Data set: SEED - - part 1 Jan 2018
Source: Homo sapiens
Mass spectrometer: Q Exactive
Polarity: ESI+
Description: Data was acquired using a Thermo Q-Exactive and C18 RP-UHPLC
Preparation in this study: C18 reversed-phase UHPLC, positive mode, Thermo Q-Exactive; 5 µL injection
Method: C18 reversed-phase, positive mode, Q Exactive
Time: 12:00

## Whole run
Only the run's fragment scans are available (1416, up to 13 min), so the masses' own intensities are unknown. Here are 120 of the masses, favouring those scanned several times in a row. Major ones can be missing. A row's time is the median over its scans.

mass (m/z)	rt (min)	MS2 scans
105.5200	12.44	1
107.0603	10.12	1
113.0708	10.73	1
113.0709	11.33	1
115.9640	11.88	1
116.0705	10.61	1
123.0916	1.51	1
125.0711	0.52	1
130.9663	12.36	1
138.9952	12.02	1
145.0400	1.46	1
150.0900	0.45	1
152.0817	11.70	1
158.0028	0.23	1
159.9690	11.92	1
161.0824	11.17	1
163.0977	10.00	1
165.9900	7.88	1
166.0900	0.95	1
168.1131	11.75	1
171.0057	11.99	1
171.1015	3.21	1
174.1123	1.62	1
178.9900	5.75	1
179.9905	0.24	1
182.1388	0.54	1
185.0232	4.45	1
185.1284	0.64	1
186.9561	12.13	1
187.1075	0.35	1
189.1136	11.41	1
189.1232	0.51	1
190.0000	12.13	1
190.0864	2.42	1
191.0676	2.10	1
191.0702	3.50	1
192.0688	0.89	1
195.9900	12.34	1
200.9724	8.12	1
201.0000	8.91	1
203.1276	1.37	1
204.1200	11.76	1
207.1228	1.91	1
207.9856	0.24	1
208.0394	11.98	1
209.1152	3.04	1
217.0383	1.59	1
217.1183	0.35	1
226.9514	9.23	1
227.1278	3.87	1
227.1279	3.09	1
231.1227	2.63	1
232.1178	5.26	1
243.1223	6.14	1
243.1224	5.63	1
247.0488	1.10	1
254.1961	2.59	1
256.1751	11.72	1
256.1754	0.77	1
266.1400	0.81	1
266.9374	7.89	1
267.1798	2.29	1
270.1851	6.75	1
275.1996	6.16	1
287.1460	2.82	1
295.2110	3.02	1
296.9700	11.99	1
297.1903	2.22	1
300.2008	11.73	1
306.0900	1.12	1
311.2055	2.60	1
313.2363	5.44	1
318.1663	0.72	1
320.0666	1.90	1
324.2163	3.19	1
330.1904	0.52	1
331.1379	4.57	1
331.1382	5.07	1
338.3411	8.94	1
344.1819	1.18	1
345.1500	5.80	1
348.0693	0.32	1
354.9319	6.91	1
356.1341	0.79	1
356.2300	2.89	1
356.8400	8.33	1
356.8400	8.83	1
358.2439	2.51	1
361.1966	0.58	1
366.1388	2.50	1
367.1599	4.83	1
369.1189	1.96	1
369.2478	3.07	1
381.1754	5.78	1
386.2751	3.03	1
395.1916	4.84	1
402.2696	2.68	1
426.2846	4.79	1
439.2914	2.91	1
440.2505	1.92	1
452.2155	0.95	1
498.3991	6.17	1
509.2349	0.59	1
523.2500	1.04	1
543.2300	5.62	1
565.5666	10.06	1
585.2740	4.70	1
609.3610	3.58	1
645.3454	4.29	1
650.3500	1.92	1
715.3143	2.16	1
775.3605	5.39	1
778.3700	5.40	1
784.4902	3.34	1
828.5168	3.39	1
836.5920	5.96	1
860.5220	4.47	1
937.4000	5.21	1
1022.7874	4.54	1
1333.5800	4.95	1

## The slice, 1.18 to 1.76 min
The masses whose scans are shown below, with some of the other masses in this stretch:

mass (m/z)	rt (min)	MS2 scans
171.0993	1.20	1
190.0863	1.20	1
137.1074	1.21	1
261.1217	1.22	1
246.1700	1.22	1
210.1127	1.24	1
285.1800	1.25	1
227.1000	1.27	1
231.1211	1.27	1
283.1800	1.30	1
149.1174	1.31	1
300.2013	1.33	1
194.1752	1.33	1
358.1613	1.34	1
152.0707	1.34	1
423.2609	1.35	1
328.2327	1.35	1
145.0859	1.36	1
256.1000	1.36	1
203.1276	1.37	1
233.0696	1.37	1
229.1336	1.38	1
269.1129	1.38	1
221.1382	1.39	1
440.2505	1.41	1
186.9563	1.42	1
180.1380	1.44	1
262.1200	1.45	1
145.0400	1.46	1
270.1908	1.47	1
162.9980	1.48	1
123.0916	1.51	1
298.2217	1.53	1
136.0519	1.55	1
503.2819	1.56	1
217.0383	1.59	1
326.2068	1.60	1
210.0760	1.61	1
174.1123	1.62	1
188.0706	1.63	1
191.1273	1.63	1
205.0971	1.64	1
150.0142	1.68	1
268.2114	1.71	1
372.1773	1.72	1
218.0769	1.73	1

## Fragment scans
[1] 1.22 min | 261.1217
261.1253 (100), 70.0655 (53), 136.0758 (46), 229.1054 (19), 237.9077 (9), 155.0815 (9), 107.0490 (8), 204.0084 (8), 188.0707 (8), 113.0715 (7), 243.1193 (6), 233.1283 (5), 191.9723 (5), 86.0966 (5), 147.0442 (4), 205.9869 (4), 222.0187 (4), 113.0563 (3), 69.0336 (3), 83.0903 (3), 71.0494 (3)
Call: Low-mass fragments fit 155.0815 C7H11N2O2+, 136.0758 C8H10NO+, 113.0715 C5H9N2O+, 107.0490 C7H7O+, 86.0966 C5H12N+, 71.0494 C4H7O+, 70.0655 C4H8N+, 69.0336 C4H5O+. No confident formula. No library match.

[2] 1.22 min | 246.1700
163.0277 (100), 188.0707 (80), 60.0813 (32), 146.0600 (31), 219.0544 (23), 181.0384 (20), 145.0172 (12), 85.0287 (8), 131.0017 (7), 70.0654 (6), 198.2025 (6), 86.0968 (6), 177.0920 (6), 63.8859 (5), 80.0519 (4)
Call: Tentative composition C12H24NO4+. Much of the strong signal is not assigned to this ion.

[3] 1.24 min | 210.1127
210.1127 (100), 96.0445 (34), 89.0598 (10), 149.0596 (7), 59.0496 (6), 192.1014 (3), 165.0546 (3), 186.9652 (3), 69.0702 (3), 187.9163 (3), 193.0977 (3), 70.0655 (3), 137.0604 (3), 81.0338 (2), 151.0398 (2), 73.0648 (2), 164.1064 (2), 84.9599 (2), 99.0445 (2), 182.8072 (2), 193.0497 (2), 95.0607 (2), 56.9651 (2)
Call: The ion is C11H16NO3+. Estimated probability 0.98.
Fragment ions:
- m/z 59.0496 C3H7O+
- m/z 69.0702 C5H9+
- m/z 70.0655 C4H8N+
- m/z 73.0648 C4H9O+
- m/z 81.0338 C5H5O+
- m/z 96.0445 C5H6NO+
- m/z 99.0445 C5H7O2+
- m/z 137.0604 C8H9O2+ loss of C3H7NO
- m/z 149.0596 C9H9O2+ loss of C2H7NO
- m/z 151.0398 C8H7O3+ loss of C3H9N
- m/z 164.1064 C10H14NO+ loss of CH2O2
- m/z 165.0546 C9H9O3+ loss of C2H7N
- m/z 192.1014 C11H14NO2+ loss of H2O
- m/z 210.1127 C11H16NO3+ (precursor)
Possible structures for C11H15NO3 [M+H]+ (probability):
- 0.11 CCC(C)C(C(=O)O)n1ccccc1=O (in silico)
- 0.07 6-(4-oxo-1-pyridinyl)hexanoic acid, O=C(O)CCCCCn1ccc(=O)cc1
- 0.82 not listed

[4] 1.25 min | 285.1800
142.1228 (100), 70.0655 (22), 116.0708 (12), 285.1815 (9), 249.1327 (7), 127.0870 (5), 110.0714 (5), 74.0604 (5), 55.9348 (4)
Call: C14H25N2O4+; most likely C14H24N2O4 as [M+H]+. No structure assigned. Estimated probability 0.97. Likely class: Carboxylic acids and derivatives.
Fragment ions:
- m/z 70.0655 C4H8N+
- m/z 74.0604 C3H8NO+
- m/z 116.0708 C5H10NO2+
- m/z 127.0870 C6H11N2O+
- m/z 142.1228 C8H16NO+
- m/z 285.1815 C14H25N2O4+ (precursor)

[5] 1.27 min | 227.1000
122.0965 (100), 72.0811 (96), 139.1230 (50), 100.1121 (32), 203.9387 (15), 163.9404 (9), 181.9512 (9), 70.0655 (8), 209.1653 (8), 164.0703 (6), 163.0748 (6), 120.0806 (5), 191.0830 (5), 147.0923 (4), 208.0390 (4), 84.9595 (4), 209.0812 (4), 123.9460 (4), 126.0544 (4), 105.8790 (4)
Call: Low-mass fragments fit 100.1121 C6H14N+, 72.0811 C4H10N+, 70.0655 C4H8N+. No confident formula. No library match.

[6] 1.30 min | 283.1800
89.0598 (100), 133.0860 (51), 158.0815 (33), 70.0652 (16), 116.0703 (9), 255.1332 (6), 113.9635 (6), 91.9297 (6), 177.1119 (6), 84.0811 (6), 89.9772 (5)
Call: Low-mass fragments fit 133.0860 C6H13O3+, 89.0598 C4H9O2+, 84.0811 C5H10N+, 70.0652 C4H8N+. Ranked ion formulas (unconfirmed): C10H27N4O3S+ 0.23. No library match.

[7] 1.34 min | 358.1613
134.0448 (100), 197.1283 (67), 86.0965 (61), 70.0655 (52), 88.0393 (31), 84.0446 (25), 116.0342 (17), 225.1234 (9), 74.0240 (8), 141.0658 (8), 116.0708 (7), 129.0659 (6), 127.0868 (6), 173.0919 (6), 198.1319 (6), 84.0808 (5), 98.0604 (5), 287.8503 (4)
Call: C15H24N3O7+; most likely C15H23N3O7 as [M+H]+. No structure assigned. Estimated probability 0.78.
Fragment ions:
- m/z 70.0655 C4H8N+
- m/z 74.0240 C2H4NO2+
- m/z 84.0446 C4H6NO+
- m/z 84.0808 C5H10N+
- m/z 86.0965 C5H12N+
- m/z 88.0393 C3H6NO2+
- m/z 98.0604 C5H8NO+
- m/z 116.0342 C4H6NO3+
- m/z 116.0708 C5H10NO2+
- m/z 127.0868 C6H11N2O+
- m/z 129.0659 C5H9N2O2+
- m/z 134.0448 C4H8NO4+
- m/z 141.0658 C6H9N2O2+
- m/z 173.0919 C7H13N2O3+
- m/z 197.1283 C10H17N2O2+
- m/z 225.1234 C11H17N2O3+

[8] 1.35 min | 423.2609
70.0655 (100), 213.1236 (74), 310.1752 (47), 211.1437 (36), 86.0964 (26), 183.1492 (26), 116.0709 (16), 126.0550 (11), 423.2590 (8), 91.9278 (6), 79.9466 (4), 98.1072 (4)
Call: C21H35N4O5+; most likely C21H34N4O5 as [M+H]+. No structure assigned. Estimated probability 0.98. Likely class: Polypeptides.
Fragment ions:
- m/z 70.0655 C4H8N+
- m/z 86.0964 C5H12N+
- m/z 116.0709 C5H10NO2+
- m/z 126.0550 C6H8NO2+
- m/z 183.1492 C10H19N2O+
- m/z 211.1437 C11H19N2O2+
- m/z 213.1236 C10H17N2O3+
- m/z 310.1752 C15H24N3O4+
- m/z 423.2590 C21H35N4O5+ (precursor)
Possible structures for C21H34N4O5 [M+H]+ (probability):
- 0.12 CC(C)CC(N)C(=O)N1CCCC1C(=O)N1CCCC1C(=O)N1CCCC1C(=O)O (in silico)
- 0.09 CCC(C)C(N)C(=O)N1CCCC1C(=O)N1CCCC1C(=O)N1CCCC1C(=O)O (in silico)
- 0.79 not listed

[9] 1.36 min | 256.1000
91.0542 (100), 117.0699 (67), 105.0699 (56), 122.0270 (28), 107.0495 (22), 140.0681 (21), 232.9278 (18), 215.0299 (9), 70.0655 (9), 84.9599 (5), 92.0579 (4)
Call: C12H18NO3S+; most likely C12H17NO3S as [M+H]+. No structure assigned. Estimated probability 0.92.
Fragment ions:
- m/z 70.0655 C4H8N+
- m/z 91.0542 C7H7+
- m/z 105.0699 C8H9+
- m/z 107.0495 C7H7O+
- m/z 117.0699 C9H9+
- m/z 122.0270 C3H8NO2S+
Possible structures for C12H17NO3S [M+H]+ (probability):
- 0.16 NC(CSC(CCO)c1ccccc1)C(=O)O (in silico)
- 0.84 not listed

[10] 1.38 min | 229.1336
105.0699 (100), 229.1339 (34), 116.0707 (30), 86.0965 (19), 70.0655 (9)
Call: Tentative composition C14H17N2O+. Estimated probability 0.59.
Fragment ions:
- m/z 70.0655 C4H8N+
- m/z 86.0965 C5H12N+
- m/z 105.0699 C8H9+
- m/z 229.1339 C14H17N2O+ (precursor)

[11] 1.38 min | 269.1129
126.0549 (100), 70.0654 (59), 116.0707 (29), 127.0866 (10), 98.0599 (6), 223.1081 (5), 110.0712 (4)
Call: C12H17N2O5+; most likely C12H16N2O5 as [M+H]+. No structure assigned. Estimated probability 0.94. Likely class: Carboxylic acids and derivatives.
Fragment ions:
- m/z 70.0654 C4H8N+
- m/z 98.0599 C5H8NO+
- m/z 116.0707 C5H10NO2+
- m/z 126.0549 C6H8NO2+
- m/z 127.0866 C6H11N2O+
- m/z 223.1081 C11H15N2O3+ loss of CH2O2

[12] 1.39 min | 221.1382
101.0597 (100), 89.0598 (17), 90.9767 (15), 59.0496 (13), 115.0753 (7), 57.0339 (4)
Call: C10H21O5+; most likely C10H20O5 as [M+H]+. No structure assigned. Estimated probability 0.98.
Fragment ions:
- m/z 57.0339 C3H5O+
- m/z 59.0496 C3H7O+
- m/z 89.0598 C4H9O2+
- m/z 101.0597 C5H9O2+
- m/z 115.0753 C6H11O2+
Possible structures for C10H20O5 [M+H]+ (probability):
- 0.07 2-[2-(2-methoxyethoxy)ethoxy]ethyl propanoate, CCC(=O)OCCOCCOCCOC
- 0.05 1-[2-[2-(2-methoxyethoxy)ethoxy]ethoxy]propan-2-one, COCCOCCOCCOCC(C)=O (in silico)
- 0.88 not listed

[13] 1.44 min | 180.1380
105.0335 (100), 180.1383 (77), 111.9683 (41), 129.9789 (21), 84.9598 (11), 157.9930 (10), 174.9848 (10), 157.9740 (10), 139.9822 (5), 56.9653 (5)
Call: Tentative composition C11H18NO+. The call may need more than this one scan. Much of the strong signal is not assigned to this ion.

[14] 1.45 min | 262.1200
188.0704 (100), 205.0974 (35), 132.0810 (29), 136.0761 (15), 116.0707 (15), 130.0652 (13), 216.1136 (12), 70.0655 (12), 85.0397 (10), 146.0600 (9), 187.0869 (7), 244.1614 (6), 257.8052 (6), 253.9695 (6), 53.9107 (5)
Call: [M+H]+ of C13H15N3O3; a weak lead is Glycyl-tryptophan, NCC(=O)NC(Cc1c[nH]c2ccccc12)C(=O)O or something close to it. Estimated probability 0.64. Likely class: Carboxylic acids and derivatives.
Fragment ions:
- m/z 70.0655 C4H8N+
- m/z 85.0397 C3H5N2O+
- m/z 116.0707 C5H10NO2+
- m/z 130.0652 C9H8N+
- m/z 132.0810 C9H10N+
- m/z 136.0761 C8H10NO+
- m/z 146.0600 C9H8NO+
- m/z 187.0869 C11H11N2O+ loss of C2H5NO2
- m/z 188.0704 C11H10NO2+ loss of C2H6N2O
- m/z 205.0974 C11H13N2O2+ loss of C2H3NO
- m/z 216.1136 C12H14N3O+ loss of CH2O2

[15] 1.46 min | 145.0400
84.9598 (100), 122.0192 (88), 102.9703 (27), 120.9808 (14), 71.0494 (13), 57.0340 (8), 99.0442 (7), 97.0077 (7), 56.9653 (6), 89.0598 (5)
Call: Low-mass fragments fit 71.0494 C4H7O+, 57.0340 C3H5O+. No confident formula. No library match.

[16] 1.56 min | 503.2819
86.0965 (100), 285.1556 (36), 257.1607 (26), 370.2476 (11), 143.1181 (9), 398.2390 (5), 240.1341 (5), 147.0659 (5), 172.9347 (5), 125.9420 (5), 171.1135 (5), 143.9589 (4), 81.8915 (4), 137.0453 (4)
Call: C21H39N6O8+; most likely C21H38N6O8 as [M+H]+. No structure assigned. Estimated probability 0.94. Likely class: Polypeptides.
Fragment ions:
- m/z 86.0965 C5H12N+
- m/z 143.1181 C7H15N2O+
- m/z 171.1135 C8H15N2O2+
- m/z 240.1341 C11H18N3O3+
- m/z 257.1607 C11H21N4O3+
- m/z 398.2390 C18H32N5O5+

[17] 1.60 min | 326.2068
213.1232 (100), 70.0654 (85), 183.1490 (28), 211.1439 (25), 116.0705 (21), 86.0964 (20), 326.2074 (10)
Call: [M+H]+ of C16H27N3O4; a weak lead is Ile-Pro-Pro, CCC(C)C(N)C(=O)N1CCCC1C(=O)N1CCCC1C(=O)O or something close to it. Estimated probability 0.52. Likely class: Polypeptides.
Fragment ions:
- m/z 70.0654 C4H8N+
- m/z 86.0964 C5H12N+
- m/z 116.0705 C5H10NO2+
- m/z 183.1490 C10H19N2O+
- m/z 211.1439 C11H19N2O2+
- m/z 213.1232 C10H17N2O3+
- m/z 326.2074 C16H28N3O4+ (precursor)
Possible structures for C16H27N3O4 [M+H]+ (probability):
- 0.34 Ile-Pro-Pro, CCC(C)C(N)C(=O)N1CCCC1C(=O)N1CCCC1C(=O)O
- 0.13 Leu-Pro-Pro, CC(C)CC(N)C(=O)N1CCCC1C(=O)N1CCCC1C(=O)O
- 0.53 not listed

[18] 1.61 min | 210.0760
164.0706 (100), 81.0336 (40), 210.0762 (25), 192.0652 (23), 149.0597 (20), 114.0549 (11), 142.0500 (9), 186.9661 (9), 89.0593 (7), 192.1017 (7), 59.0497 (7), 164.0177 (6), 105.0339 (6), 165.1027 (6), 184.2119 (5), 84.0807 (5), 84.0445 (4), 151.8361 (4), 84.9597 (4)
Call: C10H12NO4+; most likely C10H11NO4 as [M+H]+. No structure assigned. Estimated probability 0.94.
Fragment ions:
- m/z 59.0497 C3H7O+
- m/z 81.0336 C5H5O+
- m/z 84.0445 C4H6NO+
- m/z 89.0593 C4H9O2+
- m/z 105.0339 C7H5O+
- m/z 114.0549 C5H8NO2+ loss of C5H4O2
- m/z 142.0500 C6H8NO3+ loss of C4H4O
- m/z 149.0597 C9H9O2+ loss of CH3NO2
- m/z 164.0706 C9H10NO2+ loss of CH2O2
- m/z 192.0652 C10H10NO3+ loss of H2O
- m/z 210.0762 C10H12NO4+ (precursor)
Possible structures (probability):
- 0.19 1-(furan-2-ylmethyl)-5-oxopyrrolidine-2-carboxylic acid, O=C(O)C1CCC(=O)N1Cc1ccco1 as [M+H]+
- 0.10 furan-2-ylmethyl (2S)-5-oxopyrrolidine-2-carboxylate, O=C1CCC(C(=O)OCc2ccco2)N1 as [M+H]+
- 0.05 2-(furan-2-ylmethylamino)pentanedioic acid, O=C(O)CCC(NCc1ccco1)C(=O)O as [M+H-H2O]+
- 0.05 1-(2-furylmethyl)-5-oxopyrrolidine-3-carboxylic acid, O=C(O)C1CC(=O)N(Cc2ccco2)C1 as [M+H]+
- 0.61 not listed

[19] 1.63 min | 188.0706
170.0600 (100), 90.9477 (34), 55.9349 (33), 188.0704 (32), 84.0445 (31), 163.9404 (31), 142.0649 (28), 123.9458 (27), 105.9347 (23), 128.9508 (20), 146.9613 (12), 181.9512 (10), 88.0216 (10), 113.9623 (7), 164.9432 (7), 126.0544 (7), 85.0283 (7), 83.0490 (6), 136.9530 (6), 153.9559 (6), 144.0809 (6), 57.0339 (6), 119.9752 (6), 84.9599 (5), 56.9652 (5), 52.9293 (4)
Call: The ion is C11H10NO2+.

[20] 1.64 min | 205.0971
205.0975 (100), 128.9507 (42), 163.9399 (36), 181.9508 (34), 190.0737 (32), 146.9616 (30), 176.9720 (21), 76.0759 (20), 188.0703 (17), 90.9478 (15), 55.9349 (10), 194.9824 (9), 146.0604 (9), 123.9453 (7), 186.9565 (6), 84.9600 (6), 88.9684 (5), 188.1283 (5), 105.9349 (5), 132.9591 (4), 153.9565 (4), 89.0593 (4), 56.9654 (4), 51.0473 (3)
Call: C11H13N2O2+; most likely C11H12N2O2 as [M+H]+. No structure assigned. Much of the strong signal is not assigned to this ion.

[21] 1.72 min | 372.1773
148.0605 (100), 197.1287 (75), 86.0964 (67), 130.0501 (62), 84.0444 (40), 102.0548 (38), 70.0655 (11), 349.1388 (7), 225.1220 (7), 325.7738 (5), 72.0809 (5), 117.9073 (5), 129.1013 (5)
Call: C16H26N3O7+; most likely C16H25N3O7 as [M+H]+. No structure assigned. Estimated probability 0.93. Likely class: Polypeptides.
Fragment ions:
- m/z 70.0655 C4H8N+
- m/z 72.0809 C4H10N+
- m/z 84.0444 C4H6NO+
- m/z 86.0964 C5H12N+
- m/z 102.0548 C4H8NO2+
- m/z 129.1013 C6H13N2O+
- m/z 130.0501 C5H8NO3+
- m/z 148.0605 C5H10NO4+
- m/z 197.1287 C10H17N2O2+
Possible structures (probability):
- 0.15 CC(C)CC(NC(=O)C1CCC(=O)N1)C(=O)NC(CCC(=O)O)C(=O)O as [M+H]+ (in silico)
- 0.10 Glu-Leu-Glu, CC(C)CC(NC(=O)C(N)CCC(=O)O)C(=O)NC(CCC(=O)O)C(=O)O as [M+H-H2O]+
- 0.75 not listed

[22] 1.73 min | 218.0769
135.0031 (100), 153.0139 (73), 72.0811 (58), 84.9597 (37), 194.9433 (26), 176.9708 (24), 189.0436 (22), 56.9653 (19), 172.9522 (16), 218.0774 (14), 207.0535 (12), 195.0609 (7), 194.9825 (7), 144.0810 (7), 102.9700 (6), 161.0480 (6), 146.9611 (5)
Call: No confident formula. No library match.

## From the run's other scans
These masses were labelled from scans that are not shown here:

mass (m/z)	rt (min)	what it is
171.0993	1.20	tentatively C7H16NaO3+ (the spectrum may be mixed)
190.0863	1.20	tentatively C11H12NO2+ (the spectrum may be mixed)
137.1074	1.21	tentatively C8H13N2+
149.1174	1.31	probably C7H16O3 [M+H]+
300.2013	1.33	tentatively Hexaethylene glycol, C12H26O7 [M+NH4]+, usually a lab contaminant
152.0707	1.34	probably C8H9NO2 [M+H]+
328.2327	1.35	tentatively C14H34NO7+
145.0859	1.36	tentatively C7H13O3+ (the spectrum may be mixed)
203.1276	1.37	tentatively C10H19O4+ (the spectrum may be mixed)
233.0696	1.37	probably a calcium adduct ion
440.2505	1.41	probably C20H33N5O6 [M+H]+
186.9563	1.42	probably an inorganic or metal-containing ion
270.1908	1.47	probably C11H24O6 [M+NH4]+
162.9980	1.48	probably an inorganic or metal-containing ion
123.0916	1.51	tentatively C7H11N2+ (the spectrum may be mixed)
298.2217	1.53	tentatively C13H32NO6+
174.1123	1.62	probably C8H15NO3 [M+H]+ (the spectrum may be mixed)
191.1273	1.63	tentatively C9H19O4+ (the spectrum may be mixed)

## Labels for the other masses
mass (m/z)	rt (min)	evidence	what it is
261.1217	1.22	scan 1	unknown
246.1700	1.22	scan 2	tentatively C12H24NO4+ (the spectrum may be mixed)
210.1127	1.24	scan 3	C11H16NO3+
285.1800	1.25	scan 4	probably C14H24N2O4 [M+H]+
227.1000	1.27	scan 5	unknown
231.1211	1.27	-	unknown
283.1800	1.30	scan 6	unknown
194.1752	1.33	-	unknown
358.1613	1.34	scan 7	probably C15H23N3O7 [M+H]+
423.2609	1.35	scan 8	probably C21H34N4O5 [M+H]+
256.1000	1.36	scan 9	probably C12H17NO3S [M+H]+
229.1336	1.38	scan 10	tentatively C14H17N2O+
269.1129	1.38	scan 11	probably C12H16N2O5 [M+H]+
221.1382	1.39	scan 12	probably C10H20O5 [M+H]+
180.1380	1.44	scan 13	tentatively C11H18NO+ (the spectrum may be mixed)
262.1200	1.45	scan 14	tentatively Glycyl-tryptophan or an isomer, C13H15N3O3 [M+H]+
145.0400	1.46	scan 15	unknown
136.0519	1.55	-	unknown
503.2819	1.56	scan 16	probably C21H38N6O8 [M+H]+
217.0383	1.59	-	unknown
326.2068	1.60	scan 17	tentatively Ile-Pro-Pro or an isomer, C16H27N3O4 [M+H]+
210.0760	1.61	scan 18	probably C10H11NO4 [M+H]+
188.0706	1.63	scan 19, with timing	probably [M+H-NH3]+ of the molecule that gives 205.0971 (C11H12N2O2)
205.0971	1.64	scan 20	probably C11H12N2O2 [M+H]+ (the spectrum may be mixed)
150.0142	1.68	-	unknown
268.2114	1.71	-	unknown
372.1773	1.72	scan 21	probably C16H25N3O7 [M+H]+
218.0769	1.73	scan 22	unknown

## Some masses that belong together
- At 1.64 min, 2 masses probably come from one molecule, C11H12N2O2: 205.0971 [M+H]+ and 188.0706 [M+H-NH3]+.